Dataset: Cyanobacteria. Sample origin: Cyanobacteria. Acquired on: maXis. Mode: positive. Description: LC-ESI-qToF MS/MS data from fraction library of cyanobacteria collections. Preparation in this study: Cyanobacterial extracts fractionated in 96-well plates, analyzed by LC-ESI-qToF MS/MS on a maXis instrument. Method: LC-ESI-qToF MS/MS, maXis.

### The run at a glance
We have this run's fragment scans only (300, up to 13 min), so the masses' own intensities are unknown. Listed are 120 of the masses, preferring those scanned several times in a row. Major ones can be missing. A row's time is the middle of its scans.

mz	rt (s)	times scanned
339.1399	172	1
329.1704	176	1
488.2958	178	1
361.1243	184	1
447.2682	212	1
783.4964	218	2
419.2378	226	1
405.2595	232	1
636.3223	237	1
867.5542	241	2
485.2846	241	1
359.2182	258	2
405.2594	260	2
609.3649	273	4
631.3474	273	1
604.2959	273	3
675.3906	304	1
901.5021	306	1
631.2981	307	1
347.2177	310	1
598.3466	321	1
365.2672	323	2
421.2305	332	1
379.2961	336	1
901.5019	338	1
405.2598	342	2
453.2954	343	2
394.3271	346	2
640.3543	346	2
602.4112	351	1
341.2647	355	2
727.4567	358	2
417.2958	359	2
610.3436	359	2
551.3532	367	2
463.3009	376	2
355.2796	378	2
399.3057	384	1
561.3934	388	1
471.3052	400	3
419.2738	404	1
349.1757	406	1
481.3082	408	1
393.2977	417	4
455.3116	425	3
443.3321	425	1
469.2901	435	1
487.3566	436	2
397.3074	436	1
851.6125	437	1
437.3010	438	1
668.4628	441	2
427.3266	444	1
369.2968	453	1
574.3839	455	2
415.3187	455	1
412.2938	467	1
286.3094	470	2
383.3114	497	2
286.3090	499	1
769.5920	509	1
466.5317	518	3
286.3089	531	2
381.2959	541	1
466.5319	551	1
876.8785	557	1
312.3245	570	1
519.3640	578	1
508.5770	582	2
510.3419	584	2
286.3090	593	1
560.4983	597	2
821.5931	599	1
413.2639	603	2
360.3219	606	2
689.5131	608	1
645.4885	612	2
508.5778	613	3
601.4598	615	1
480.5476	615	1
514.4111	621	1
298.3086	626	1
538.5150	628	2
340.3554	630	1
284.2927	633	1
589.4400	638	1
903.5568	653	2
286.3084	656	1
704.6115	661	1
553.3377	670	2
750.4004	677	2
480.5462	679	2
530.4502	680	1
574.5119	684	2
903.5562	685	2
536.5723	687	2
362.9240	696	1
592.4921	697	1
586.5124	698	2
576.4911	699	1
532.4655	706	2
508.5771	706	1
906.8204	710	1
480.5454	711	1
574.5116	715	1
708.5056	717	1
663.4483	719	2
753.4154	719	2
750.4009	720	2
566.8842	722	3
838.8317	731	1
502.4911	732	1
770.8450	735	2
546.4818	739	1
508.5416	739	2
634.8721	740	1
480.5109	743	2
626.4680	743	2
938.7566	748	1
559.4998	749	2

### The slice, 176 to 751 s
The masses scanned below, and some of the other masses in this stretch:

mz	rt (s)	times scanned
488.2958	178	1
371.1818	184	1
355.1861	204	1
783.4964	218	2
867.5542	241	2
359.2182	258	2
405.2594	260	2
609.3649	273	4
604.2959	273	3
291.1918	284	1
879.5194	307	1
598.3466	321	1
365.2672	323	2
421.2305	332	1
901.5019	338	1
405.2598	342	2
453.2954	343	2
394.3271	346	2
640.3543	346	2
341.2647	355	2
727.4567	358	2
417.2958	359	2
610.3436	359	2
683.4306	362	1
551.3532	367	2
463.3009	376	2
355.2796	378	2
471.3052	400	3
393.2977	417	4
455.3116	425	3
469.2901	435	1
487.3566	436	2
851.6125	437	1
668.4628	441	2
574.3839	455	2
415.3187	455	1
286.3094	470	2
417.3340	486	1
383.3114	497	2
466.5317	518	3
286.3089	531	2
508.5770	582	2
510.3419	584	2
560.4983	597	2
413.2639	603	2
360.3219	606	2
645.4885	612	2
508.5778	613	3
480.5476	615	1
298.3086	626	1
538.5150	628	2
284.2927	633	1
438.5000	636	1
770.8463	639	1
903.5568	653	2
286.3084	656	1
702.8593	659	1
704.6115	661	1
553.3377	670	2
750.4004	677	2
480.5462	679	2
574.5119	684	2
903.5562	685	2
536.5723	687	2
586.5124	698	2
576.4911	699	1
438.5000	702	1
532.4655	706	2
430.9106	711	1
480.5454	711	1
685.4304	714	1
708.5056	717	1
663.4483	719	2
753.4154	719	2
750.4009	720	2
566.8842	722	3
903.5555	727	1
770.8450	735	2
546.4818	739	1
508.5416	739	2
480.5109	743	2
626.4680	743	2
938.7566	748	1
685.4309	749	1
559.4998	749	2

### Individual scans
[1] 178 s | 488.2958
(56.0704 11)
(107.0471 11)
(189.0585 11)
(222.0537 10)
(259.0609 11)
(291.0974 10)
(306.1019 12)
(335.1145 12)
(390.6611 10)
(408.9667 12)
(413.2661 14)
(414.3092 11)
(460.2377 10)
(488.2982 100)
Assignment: Tentative composition C26H43NNaO6+. A better scan would help confirm this.

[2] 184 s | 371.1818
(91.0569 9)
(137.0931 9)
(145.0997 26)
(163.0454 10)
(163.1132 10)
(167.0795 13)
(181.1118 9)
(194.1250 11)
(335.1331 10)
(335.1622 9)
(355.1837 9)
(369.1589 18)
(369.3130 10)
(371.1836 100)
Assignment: Tentative composition C20H28NaO5+. A better scan would help confirm this.

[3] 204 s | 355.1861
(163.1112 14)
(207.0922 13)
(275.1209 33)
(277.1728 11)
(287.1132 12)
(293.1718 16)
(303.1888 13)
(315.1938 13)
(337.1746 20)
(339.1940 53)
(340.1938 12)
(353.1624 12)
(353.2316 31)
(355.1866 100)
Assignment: Tentative composition C20H28NaO4+. A better scan would help confirm this.

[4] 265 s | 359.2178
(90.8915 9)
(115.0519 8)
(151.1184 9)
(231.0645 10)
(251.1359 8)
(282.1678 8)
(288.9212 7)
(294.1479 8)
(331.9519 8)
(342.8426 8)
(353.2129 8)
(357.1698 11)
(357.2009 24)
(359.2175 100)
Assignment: Tentative composition C20H32NaO4+. Another ion of the same compound would help confirm this.

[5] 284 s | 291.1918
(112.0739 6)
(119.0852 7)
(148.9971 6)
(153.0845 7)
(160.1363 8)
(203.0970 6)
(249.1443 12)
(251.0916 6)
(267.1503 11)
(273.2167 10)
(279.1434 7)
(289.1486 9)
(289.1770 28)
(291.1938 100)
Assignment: Tentative composition C16H28NaO3+. Another ion of the same compound would help confirm this.

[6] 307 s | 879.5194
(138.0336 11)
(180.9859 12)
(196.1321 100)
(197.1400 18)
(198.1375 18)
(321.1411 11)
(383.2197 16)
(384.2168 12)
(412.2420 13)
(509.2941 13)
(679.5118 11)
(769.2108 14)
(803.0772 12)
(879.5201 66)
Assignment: Likely dolastatin 16, CC1OC(=O)C(C)C(C(C)C)NC(=O)C2CCCN2C(=O)C(C(C)Cc2ccccc2)NC(=O)C2CCCN2C(=O)C(C(C)C)N(C)C(=O)C(C(C)C)OC(=O)C2CCCN2C1=O or a close isomer (C47H70N6O10, [M+H]+).
Peak assignments: 196.1321 = C11H18NO2+; 197.1400 = C9H17N4O+; 879.5201 = C47H71N6O10+ precursor

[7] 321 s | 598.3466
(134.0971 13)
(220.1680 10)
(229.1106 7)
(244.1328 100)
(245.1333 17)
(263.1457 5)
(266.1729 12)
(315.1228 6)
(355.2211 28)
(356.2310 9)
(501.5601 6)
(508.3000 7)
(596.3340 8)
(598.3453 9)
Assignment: Tentative composition C33H48N3O7+.
Peak assignments: 134.0971 = C9H12N+; 244.1328 = C15H18NO2+; 315.1228 = C18H19O5+; 355.2211 = C18H31N2O5+; 356.2310 = C21H30N3O2+; 598.3453 = C33H48N3O7+ precursor
Possible structures for C33H47N3O7 [M+H]+ (probability): Yanucamide A, C#CCCCC1OC(=O)CCNC(=O)C(Cc2ccccc2)N(C)C(=O)C(C(C)C)OC(=O)C(C(C)C)NC(=O)C1(C)C, p=0.43; something else, p=0.57

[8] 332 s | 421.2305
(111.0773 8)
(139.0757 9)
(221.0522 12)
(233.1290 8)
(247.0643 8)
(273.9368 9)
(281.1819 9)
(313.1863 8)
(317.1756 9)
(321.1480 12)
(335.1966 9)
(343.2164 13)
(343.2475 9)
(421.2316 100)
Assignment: Tentative composition C18H39NaO7P+.

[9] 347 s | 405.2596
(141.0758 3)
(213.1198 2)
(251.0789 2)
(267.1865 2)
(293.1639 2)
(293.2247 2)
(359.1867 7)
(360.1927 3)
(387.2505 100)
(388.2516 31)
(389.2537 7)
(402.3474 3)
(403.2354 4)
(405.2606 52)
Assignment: Tentatively 3a-7,12-diketo-cholanic-acid, CC(CCC(=O)O)C1CCC2C3C(=O)CC4CC(O)CCC4(C)C3CC(=O)C12C or a related isomer (C24H36O5, [M+H]+).
Peak assignments: 387.2505 = C24H35O4+ (loss of H2O); 405.2606 = C24H37O5+ precursor
Possible structures for C24H36O5 [M+H]+ (probability): 3a-7,12-diketo-cholanic-acid, CC(CCC(=O)O)C1CCC2C3C(=O)CC4CC(O)CCC4(C)C3CC(=O)C12C, p=0.34; something else, p=0.66

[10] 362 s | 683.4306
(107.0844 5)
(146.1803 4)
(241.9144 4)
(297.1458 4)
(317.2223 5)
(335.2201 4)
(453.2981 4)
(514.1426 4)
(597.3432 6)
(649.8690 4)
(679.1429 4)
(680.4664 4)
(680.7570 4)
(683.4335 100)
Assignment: Tentative composition C35H64NaO11+. Another ion of the same compound would help confirm this.

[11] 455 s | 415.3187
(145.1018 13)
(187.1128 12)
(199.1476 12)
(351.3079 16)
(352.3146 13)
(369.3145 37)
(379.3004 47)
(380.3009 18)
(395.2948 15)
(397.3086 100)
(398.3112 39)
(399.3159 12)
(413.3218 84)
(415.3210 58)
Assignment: Likely formula C27H42O3 ([M+H]+, ion C27H43O3+).
Peak assignments: 145.1018 = C11H13+; 187.1128 = C13H15O+; 199.1476 = C15H19+; 351.3079 = C26H39+ (loss of CH2O2 + H2O); 369.3145 = C26H41O+ (loss of CH2O2); 379.3004 = C27H39O+ (loss of 2 H2O); 397.3086 = C27H41O2+ (loss of H2O); 415.3210 = C27H43O3+ precursor
Possible structures for C27H42O3 [M+H]+ (probability): delta7-Dafachronic acid, CC(CCCC(C)C1CCC2C3=CCC4CC(=O)CCC4(C)C3CCC21C)C(=O)O, p=0.45; something else, p=0.55

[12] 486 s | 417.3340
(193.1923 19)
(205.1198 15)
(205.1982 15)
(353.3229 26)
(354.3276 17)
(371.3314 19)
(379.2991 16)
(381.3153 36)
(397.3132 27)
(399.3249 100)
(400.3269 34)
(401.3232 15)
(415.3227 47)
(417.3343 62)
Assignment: Tentative composition C27H45O3+.

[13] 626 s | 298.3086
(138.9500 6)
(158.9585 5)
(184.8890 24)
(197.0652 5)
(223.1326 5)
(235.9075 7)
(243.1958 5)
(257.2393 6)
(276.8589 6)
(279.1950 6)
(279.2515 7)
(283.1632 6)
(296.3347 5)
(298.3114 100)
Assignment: Tentative composition C19H40NO+. A better scan would help confirm this.

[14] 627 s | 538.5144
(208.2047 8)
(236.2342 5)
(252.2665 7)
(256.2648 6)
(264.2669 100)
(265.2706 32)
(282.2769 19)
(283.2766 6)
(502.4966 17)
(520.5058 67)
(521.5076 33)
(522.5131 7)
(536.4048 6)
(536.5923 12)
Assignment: Likely formula C34H67NO3 ([M+H]+, ion C34H68NO3+). Class: Sphingolipids.
Peak assignments: 208.2047 = C14H26N+; 252.2665 = C17H34N+; 256.2648 = C16H34NO+; 264.2669 = C18H34N+; 282.2769 = C18H36NO+; 502.4966 = C34H64NO+ (loss of 2 H2O); 520.5058 = C34H66NO2+ (loss of H2O)

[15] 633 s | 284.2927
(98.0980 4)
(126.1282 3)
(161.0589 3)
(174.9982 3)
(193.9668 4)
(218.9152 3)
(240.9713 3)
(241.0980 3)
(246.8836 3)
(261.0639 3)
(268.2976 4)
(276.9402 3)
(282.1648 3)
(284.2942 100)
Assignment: Tentative composition C18H38NO+. A better scan would help confirm this.

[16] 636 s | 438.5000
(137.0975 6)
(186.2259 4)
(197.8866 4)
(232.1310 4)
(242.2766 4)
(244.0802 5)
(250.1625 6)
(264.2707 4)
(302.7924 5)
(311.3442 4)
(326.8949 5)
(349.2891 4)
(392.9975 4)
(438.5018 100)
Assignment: Tentative composition C30H64N+. A better scan would help confirm this.

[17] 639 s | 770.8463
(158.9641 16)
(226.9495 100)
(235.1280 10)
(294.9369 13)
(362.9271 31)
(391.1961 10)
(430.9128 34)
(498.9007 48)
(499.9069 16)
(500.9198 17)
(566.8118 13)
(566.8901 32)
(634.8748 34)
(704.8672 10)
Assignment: Reads as salt cluster ion. A better scan would help confirm this.

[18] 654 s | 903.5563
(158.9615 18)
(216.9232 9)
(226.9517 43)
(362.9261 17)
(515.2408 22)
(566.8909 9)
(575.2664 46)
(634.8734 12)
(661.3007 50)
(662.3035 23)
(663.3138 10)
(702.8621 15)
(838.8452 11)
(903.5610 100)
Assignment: Tentative composition C55H75N4O7+. A better scan would help confirm this.
Peak assignments: 575.2664 = C35H35N4O4+; 661.3007 = C39H41N4O6+; 903.5610 = C55H75N4O7+ precursor
Possible structures for C55H74N4O7 [M+H]+ (probability): C=Cc1c(C)c2cc3nc(c4c5nc(cc6[nH]c(cc1[nH]2)c(C)c6CC)C(C)=C5C(=O)OC4(O)C(=O)OC)C(CCC(=O)OCC=C(C)CCCC(C)CCCC(C)CCCC(C)C)C3C, p=0.08; CCC1=C(C)C2=NC1=CC1=C(C)C3=C(O)C(O)(C(=O)OC)C(=C4NC(=CC5=NC(=C2)C(C(C)=O)=C5C)C(C)C4CCC(=O)OCC=C(C)CCCC(C)CCCC(C)CCCC(C)C)C3=N1, p=0.03; something else, p=0.89

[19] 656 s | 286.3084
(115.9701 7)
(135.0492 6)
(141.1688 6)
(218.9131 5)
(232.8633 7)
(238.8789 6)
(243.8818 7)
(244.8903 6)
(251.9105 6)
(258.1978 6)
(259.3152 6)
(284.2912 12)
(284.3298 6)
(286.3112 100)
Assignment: Tentative composition C18H40NO+. A better scan would help confirm this.

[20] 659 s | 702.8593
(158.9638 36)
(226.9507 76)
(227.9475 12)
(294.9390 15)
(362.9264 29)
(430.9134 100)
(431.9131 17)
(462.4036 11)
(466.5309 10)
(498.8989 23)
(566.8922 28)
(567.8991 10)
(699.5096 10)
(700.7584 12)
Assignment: Reads as salt cluster ion.

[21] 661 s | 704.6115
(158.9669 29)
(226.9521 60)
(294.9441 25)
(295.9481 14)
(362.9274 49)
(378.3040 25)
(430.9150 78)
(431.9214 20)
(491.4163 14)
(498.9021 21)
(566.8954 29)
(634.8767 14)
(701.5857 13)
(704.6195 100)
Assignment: Tentative composition C42H83NNaO5+. Another ion of the same compound would help confirm this. Some main peaks are unassigned, so the spectrum may be mixed.

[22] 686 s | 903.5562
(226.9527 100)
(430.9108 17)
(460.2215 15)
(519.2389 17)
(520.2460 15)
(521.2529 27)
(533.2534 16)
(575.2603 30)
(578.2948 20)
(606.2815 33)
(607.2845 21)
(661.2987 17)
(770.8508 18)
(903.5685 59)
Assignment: Likely formula C55H74N4O7 ([M+H]+, ion C55H75N4O7+). Class: Tetrapyrroles and derivatives. A better scan would help confirm this.
Peak assignments: 606.2815 = C38H40NO6+; 661.2987 = C39H41N4O6+; 903.5685 = C55H75N4O7+ precursor
Possible structures for C55H74N4O7 [M+H]+ (probability): C=Cc1c(C)c2cc3nc(c4c5nc(cc6[nH]c(cc1[nH]2)c(C)c6CC)C(C)=C5C(=O)OC4(O)C(=O)OC)C(CCC(=O)OCC=C(C)CCCC(C)CCCC(C)CCCC(C)C)C3C, p=0.09; CCC1=C(C)C2=NC1=CC1=C(C)C3=C(O)C(O)(C(=O)OC)C(=C4NC(=CC5=NC(=C2)C(C(C)=O)=C5C)C(C)C4CCC(=O)OCC=C(C)CCCC(C)CCCC(C)CCCC(C)C)C3=N1, p=0.03; something else, p=0.88

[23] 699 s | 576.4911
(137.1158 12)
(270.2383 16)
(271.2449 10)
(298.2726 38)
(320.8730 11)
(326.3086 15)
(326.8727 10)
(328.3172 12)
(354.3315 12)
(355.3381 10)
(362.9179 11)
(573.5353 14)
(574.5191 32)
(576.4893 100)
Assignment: Tentative composition C34H67NNaO4+. Another ion of the same compound would help confirm this.

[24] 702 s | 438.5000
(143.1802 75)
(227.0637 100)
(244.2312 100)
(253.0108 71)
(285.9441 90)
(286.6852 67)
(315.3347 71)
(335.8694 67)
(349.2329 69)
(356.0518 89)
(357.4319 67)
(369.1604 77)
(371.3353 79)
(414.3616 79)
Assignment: Tentative composition C30H64N+. A better scan would help confirm this.

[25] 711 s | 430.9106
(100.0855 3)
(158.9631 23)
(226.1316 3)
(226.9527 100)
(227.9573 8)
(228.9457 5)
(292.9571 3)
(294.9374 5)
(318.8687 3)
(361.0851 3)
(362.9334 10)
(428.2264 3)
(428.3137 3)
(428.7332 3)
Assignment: Reads as salt cluster ion.

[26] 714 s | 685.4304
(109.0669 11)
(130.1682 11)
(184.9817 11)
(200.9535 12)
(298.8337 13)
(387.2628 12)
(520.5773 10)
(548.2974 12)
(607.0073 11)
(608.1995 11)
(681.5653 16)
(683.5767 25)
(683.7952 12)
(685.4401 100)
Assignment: Tentative composition C42H63NaO4P+. Another ion of the same compound would help confirm this.

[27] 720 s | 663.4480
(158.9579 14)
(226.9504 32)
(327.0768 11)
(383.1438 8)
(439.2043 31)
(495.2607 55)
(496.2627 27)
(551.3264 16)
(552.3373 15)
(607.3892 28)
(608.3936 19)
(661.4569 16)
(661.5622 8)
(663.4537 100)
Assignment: Likely formula C42H63O4P ([M+H]+, ion C42H64O4P+).
Peak assignments: 383.1438 = C22H24O4P+; 439.2043 = C26H32O4P+; 495.2607 = C30H40O4P+; 551.3264 = C34H48O4P+; 607.3892 = C38H56O4P+ (loss of C4H8); 663.4537 = C42H64O4P+ precursor
Possible structures for C42H63O4P [M+H]+ (probability): Tris(2,4-di-tert-butylphenyl)phosphate, CC(C)(C)c1ccc(OP(=O)(Oc2ccc(C(C)(C)C)cc2C(C)(C)C)Oc2ccc(C(C)(C)C)cc2C(C)(C)C)c(C(C)(C)C)c1, p=0.38; CC(C)(C)c1cc(OP(=O)(Oc2ccc(C(C)(C)C)cc2C(C)(C)C)Oc2ccc(C(C)(C)C)cc2C(C)(C)C)cc(C(C)(C)C)c1, p=0.04; tris(2,6-ditert-butylphenyl) phosphate, CC(C)(C)c1cccc(C(C)(C)C)c1OP(=O)(Oc1c(C(C)(C)C)cccc1C(C)(C)C)Oc1c(C(C)(C)C)cccc1C(C)(C)C, p=0.03; something else, p=0.55

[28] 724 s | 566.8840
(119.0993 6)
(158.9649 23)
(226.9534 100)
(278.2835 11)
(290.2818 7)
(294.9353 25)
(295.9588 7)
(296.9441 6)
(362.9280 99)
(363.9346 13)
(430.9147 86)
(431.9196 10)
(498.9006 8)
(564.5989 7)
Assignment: Reads as salt cluster ion.

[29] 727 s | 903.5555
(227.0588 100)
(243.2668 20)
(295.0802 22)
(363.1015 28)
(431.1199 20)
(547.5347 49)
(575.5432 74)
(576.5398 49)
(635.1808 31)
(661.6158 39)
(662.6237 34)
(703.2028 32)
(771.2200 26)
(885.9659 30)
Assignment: Tentative composition C55H75N4O7+. A better scan would help confirm this.

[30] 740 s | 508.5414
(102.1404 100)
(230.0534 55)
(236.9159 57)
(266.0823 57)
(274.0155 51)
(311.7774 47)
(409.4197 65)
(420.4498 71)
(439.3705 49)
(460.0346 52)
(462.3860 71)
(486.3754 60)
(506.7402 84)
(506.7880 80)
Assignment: Tentative composition C34H70NO+. A better scan would help confirm this.

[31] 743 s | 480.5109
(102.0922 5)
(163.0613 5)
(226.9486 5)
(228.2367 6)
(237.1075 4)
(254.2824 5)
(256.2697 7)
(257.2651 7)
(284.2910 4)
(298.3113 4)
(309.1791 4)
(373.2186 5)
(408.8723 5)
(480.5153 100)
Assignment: Tentative composition C32H66NO+. A better scan would help confirm this.

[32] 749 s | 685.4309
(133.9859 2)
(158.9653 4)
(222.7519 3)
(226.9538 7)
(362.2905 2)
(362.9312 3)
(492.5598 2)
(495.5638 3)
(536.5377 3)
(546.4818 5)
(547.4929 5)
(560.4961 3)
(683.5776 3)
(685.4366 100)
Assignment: Tentative composition C42H63NaO4P+. Another ion of the same compound would help confirm this.

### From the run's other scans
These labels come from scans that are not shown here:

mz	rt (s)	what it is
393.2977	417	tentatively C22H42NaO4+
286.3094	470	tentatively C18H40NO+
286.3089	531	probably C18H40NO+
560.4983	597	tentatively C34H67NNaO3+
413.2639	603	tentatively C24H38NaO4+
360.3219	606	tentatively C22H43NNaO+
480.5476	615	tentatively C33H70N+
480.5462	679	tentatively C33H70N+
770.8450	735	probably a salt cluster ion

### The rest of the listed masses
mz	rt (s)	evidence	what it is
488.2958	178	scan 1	tentatively C26H43NNaO6+
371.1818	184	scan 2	tentatively C20H28NaO5+
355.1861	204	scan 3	tentatively C20H28NaO4+
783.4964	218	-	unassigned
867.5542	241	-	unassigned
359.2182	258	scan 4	tentatively C20H32NaO4+
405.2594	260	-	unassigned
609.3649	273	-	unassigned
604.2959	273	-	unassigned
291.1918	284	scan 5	tentatively C16H28NaO3+
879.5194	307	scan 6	likely dolastatin 16 or an isomer, C47H70N6O10 [M+H]+
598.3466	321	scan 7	tentatively C33H48N3O7+
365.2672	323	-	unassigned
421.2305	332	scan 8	tentatively C18H39NaO7P+
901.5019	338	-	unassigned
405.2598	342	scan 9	tentatively 3a-7,12-diketo-cholanic-acid or an isomer, C24H36O5 [M+H]+
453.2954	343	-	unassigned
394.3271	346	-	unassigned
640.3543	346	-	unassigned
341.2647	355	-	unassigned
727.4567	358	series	likely an ethoxylated polymer, in a series with steps of C2H4O
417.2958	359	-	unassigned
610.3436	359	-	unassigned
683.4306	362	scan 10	tentatively C35H64NaO11+, in a PEG-type series, so probably a contaminant
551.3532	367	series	likely an ethoxylated polymer, in a series with steps of C2H4O
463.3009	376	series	likely an ethoxylated polymer, in a series with steps of C2H4O
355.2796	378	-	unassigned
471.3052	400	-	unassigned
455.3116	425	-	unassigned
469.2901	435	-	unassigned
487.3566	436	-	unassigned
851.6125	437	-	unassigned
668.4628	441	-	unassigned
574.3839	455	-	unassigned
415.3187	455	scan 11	probably C27H42O3 [M+H]+
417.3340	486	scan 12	tentatively C27H45O3+
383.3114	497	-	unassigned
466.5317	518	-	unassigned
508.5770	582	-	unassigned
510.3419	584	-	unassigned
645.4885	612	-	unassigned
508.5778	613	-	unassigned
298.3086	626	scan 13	tentatively C19H40NO+
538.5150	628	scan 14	probably C34H67NO3 [M+H]+
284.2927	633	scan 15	tentatively C18H38NO+
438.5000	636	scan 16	tentatively C30H64N+
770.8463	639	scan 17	probably a salt cluster ion
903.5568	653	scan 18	tentatively C55H75N4O7+
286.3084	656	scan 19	tentatively C18H40NO+
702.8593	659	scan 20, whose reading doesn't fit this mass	unassigned
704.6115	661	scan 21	tentatively C42H83NNaO5+ (the spectrum may be mixed)
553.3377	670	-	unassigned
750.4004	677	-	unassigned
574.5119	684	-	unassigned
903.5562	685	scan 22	probably C55H74N4O7 [M+H]+
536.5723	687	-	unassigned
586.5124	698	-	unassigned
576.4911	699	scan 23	tentatively C34H67NNaO4+
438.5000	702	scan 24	tentatively C30H64N+
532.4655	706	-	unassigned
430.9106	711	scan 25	probably a salt cluster ion
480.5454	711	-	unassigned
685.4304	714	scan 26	tentatively C42H63NaO4P+
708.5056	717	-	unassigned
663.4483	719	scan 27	probably C42H63O4P [M+H]+
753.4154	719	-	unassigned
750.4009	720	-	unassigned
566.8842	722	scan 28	probably a salt cluster ion
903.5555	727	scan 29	tentatively C55H75N4O7+
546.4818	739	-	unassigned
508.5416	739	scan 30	tentatively C34H70NO+
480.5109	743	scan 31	tentatively C32H66NO+
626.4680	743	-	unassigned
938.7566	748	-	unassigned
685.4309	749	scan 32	tentatively C42H63NaO4P+
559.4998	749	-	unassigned